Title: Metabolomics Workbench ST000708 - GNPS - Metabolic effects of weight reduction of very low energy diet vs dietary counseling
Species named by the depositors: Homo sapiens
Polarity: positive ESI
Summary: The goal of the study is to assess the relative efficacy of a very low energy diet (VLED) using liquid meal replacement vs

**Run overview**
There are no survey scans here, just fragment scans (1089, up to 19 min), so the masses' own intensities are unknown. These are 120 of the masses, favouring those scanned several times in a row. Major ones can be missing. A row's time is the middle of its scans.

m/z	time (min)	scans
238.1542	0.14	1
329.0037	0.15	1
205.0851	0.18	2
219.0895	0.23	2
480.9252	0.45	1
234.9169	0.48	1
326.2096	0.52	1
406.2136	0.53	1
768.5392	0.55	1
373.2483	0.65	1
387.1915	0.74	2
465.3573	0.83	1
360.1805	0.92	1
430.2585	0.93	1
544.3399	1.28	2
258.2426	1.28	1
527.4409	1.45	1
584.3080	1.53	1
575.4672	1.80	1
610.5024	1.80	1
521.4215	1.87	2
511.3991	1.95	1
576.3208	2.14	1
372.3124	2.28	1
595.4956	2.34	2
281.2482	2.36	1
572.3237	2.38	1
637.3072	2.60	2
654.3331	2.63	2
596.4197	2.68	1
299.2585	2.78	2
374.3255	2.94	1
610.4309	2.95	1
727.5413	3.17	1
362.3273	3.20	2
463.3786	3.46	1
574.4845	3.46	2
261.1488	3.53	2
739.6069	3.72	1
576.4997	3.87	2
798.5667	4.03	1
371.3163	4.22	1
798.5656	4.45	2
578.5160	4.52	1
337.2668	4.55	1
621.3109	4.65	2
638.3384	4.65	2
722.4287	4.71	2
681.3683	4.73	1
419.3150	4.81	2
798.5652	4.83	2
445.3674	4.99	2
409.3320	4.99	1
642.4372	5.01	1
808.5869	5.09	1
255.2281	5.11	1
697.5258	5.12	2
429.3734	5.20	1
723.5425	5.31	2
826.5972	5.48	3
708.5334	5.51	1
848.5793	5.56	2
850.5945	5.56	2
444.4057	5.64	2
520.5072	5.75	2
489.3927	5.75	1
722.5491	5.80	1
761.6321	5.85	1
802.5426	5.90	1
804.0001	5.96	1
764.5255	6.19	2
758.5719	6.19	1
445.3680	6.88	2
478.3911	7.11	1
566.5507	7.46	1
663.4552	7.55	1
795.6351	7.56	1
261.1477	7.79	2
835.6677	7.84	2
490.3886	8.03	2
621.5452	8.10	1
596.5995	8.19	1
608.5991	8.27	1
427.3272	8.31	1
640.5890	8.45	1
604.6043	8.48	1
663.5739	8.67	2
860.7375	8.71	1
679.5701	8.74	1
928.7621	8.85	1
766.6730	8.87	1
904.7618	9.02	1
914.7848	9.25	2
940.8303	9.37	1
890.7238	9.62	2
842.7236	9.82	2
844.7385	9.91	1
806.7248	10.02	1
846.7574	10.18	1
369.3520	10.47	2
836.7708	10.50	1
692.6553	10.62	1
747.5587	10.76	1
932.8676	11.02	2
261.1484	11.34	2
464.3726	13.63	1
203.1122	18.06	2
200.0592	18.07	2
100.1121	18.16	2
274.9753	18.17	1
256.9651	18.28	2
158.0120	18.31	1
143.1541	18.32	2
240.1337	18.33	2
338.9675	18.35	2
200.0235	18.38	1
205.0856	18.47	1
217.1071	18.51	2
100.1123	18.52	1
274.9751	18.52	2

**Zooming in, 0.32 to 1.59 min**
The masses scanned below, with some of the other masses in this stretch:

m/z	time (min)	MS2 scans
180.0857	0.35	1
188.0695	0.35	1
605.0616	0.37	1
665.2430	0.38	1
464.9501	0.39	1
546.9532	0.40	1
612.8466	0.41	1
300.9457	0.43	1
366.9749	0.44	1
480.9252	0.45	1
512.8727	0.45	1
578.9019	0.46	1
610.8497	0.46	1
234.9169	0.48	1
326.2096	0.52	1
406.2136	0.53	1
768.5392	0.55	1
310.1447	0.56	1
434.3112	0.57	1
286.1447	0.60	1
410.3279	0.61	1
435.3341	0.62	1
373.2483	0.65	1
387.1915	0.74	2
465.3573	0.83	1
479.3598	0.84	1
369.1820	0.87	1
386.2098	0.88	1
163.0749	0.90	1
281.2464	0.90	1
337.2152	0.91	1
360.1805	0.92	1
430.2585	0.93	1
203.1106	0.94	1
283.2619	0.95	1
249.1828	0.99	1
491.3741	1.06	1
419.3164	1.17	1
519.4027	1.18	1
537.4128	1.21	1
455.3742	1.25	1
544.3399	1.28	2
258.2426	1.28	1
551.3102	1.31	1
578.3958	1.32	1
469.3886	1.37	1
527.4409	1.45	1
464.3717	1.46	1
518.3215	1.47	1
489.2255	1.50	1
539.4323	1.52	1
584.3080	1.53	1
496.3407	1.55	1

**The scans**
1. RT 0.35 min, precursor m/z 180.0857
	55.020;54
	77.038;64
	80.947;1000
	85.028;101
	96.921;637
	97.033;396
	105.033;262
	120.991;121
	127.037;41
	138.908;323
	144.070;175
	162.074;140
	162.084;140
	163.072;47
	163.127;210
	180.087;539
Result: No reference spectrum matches. Formula: undetermined. Mass differences fit H2O to 162.074. Fragments with one fitting formula: 77.038 C6H5+.

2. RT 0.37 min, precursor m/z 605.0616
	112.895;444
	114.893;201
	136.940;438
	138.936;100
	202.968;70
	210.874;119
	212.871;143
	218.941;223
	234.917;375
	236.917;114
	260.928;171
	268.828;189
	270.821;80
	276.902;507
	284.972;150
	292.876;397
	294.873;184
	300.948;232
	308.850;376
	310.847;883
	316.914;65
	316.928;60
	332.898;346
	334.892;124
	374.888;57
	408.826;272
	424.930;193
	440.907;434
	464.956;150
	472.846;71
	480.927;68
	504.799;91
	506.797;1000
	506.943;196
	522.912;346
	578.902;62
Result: Reads as inorganic or metal-containing ion.

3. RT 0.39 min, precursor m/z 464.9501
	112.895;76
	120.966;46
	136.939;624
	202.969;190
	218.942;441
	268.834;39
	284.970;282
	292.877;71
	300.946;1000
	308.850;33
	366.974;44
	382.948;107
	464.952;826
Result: Reads as inorganic or metal-containing ion.

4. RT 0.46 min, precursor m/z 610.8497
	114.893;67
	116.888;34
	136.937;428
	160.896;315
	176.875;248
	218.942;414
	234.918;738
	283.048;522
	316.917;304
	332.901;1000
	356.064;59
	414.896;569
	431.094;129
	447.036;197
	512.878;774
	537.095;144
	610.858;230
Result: Reads as inorganic or metal-containing ion.

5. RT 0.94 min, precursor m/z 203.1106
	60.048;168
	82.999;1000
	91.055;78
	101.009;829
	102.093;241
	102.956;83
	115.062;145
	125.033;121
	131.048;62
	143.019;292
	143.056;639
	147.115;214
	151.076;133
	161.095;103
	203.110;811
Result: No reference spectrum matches. Formula: undetermined.

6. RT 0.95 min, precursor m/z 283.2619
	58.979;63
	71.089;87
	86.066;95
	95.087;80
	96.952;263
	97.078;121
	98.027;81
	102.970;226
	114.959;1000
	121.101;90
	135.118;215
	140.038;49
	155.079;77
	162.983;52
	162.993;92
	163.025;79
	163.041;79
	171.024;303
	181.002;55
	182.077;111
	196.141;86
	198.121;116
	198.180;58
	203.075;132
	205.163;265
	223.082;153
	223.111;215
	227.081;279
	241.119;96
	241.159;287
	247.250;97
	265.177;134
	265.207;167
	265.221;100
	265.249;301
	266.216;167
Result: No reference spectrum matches. Formula: undetermined.

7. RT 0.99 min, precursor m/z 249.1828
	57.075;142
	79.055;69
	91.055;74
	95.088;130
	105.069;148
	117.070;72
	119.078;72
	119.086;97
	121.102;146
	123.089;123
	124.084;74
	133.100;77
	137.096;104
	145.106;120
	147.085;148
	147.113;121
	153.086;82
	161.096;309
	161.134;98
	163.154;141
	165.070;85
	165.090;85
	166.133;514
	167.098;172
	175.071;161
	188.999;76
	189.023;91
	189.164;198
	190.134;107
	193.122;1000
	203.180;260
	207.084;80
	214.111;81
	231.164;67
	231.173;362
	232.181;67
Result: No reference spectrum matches. Formula: undetermined. Mass differences fit H2O to 231.173. Fragments with one fitting formula: 166.133 C9H16N3+, 133.100 C10H13+, 105.069 C8H9+.

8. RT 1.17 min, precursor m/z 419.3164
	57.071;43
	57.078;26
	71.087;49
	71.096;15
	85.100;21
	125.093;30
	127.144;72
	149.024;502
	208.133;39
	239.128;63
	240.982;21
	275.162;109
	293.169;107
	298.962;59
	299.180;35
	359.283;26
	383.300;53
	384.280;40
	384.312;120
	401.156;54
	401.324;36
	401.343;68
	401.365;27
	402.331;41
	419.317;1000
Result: C26H43O4+; most likely C26H42O4 as [M+H]+. No structure assigned.

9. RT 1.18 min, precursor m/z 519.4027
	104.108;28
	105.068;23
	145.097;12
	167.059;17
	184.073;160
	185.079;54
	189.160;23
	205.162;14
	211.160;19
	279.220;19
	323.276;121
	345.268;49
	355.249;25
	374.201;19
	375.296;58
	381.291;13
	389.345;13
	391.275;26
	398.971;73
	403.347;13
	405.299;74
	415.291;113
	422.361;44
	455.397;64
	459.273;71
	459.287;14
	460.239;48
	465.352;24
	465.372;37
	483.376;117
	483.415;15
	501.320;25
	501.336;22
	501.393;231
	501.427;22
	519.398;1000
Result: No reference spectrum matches. Formula: undetermined. Mass differences fit H2O to 501.393. Fragments with one fitting formula: 145.097 C6H13N2O2+, 104.108 C5H14NO+.

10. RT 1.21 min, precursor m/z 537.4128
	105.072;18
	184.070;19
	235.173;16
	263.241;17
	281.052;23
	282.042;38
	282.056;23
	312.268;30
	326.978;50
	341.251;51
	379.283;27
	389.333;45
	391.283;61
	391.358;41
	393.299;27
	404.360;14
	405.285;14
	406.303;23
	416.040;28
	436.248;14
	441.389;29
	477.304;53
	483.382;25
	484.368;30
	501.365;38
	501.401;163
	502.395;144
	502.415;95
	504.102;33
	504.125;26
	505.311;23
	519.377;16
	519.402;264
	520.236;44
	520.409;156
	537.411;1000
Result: Ion formula probably C30H58NaO6+.

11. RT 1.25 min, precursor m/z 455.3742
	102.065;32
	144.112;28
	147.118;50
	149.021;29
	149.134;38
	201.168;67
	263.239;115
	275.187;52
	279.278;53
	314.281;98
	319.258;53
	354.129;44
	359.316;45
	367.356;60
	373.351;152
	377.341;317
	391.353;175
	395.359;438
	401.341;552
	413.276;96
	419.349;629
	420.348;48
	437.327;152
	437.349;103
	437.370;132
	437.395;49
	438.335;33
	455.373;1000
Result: Ion formula probably C27H51O5+.

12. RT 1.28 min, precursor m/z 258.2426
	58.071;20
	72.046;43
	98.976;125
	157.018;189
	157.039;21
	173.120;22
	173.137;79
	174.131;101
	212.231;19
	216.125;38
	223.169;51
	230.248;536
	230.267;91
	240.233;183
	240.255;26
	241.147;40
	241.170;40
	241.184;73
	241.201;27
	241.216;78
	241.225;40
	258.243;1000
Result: C15H32NO2+; most likely C15H31NO2 as [M+H]+. No structure assigned. A better scan would help confirm this.

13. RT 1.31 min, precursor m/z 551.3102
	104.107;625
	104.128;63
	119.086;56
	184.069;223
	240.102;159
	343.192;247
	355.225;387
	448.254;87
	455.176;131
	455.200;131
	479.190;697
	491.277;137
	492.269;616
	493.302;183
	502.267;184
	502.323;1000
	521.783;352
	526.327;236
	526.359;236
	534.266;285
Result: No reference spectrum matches. Formula: undetermined. Fragments with one fitting formula: 119.086 C9H11+, 104.107 C5H14NO+.

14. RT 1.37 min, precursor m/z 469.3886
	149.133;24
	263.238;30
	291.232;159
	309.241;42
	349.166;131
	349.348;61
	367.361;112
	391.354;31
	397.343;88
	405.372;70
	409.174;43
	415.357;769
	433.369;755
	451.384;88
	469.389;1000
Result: C28H53O5+; most likely C28H52O5 as [M+H]+. No structure assigned.

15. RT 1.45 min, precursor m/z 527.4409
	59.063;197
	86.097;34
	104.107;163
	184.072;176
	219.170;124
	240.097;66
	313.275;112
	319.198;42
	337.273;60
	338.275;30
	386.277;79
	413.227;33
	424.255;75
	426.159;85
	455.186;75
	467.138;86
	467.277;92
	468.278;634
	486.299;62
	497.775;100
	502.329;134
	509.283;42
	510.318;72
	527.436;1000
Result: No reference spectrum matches. Formula: undetermined. Fragments with one fitting formula: 104.107 C5H14NO+, 86.097 C5H12N+.

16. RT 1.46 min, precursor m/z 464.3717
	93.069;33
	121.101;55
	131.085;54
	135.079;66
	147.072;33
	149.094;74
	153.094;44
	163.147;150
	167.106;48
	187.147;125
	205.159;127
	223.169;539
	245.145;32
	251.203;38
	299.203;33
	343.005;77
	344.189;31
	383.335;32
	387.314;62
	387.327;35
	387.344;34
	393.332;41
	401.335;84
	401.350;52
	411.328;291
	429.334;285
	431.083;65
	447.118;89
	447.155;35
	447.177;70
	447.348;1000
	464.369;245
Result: C28H50NO4+; most likely C28H46O4 as [M+NH4]+. No structure assigned.

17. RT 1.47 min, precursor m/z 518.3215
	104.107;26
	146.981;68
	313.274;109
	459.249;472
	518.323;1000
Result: Tentatively the lipid LPC 16:0 (C24H50NO7P, [M+Na]+).

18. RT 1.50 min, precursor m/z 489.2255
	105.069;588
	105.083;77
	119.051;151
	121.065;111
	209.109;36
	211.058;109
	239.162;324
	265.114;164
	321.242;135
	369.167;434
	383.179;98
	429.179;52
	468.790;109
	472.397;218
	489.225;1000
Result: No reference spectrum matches. Formula: undetermined. Fragments with one fitting formula: 121.065 C8H9O+, 105.069 C8H9+.

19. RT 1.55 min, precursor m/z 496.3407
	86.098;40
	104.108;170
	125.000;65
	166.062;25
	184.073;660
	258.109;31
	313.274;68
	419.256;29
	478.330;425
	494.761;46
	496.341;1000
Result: Comes out with scan 17, and together they fit one molecule, C24H50NO7P, as [M+Na]+ there and [M+H]+ here. [M+H]+ of LPC 16:0, C24H50NO7P (rule-based lipid annotation).

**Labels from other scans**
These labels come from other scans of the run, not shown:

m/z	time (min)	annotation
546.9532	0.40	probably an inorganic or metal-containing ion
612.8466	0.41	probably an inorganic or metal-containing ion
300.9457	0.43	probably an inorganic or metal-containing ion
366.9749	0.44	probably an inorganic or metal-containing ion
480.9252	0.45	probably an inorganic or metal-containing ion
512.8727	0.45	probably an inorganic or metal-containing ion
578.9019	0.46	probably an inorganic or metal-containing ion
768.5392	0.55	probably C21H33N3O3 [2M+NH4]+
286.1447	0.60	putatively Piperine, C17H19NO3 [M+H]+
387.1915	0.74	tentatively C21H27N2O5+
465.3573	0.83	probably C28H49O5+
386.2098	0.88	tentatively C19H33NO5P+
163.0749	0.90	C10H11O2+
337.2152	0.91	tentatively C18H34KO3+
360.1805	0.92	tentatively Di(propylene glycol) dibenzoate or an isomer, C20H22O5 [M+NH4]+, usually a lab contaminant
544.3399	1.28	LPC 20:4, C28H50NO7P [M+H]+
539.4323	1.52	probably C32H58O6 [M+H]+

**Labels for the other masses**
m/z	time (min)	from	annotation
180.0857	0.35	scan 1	unassigned
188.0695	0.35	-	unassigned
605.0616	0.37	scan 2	probably an inorganic or metal-containing ion
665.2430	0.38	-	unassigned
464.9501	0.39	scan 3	probably an inorganic or metal-containing ion
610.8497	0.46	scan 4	probably an inorganic or metal-containing ion
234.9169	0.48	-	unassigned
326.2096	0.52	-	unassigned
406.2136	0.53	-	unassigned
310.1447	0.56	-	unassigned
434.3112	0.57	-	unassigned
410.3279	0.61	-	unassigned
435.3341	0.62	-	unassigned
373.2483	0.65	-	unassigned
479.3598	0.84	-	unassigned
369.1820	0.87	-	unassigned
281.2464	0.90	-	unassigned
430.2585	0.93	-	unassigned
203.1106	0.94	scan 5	unassigned
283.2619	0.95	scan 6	unassigned
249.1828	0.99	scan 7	unassigned
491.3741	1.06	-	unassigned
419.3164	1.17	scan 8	probably C26H42O4 [M+H]+
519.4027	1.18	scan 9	unassigned
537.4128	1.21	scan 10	tentatively C30H58NaO6+
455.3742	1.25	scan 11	tentatively C27H51O5+
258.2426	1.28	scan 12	probably C15H31NO2 [M+H]+
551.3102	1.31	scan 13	unassigned
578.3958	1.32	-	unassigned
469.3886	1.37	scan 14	probably C28H52O5 [M+H]+
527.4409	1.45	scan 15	unassigned
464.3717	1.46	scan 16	probably C28H46O4 [M+NH4]+
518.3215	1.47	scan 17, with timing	probably [M+Na]+ of the molecule that gives 496.3407 (LPC 16:0)
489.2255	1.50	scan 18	unassigned
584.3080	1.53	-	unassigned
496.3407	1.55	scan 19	LPC 16:0, C24H50NO7P [M+H]+

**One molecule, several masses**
- At 1.55 min, 2 masses probably come from one molecule, LPC 16:0 (C24H50NO7P): 496.3407 [M+H]+ and 518.3215 [M+Na]+.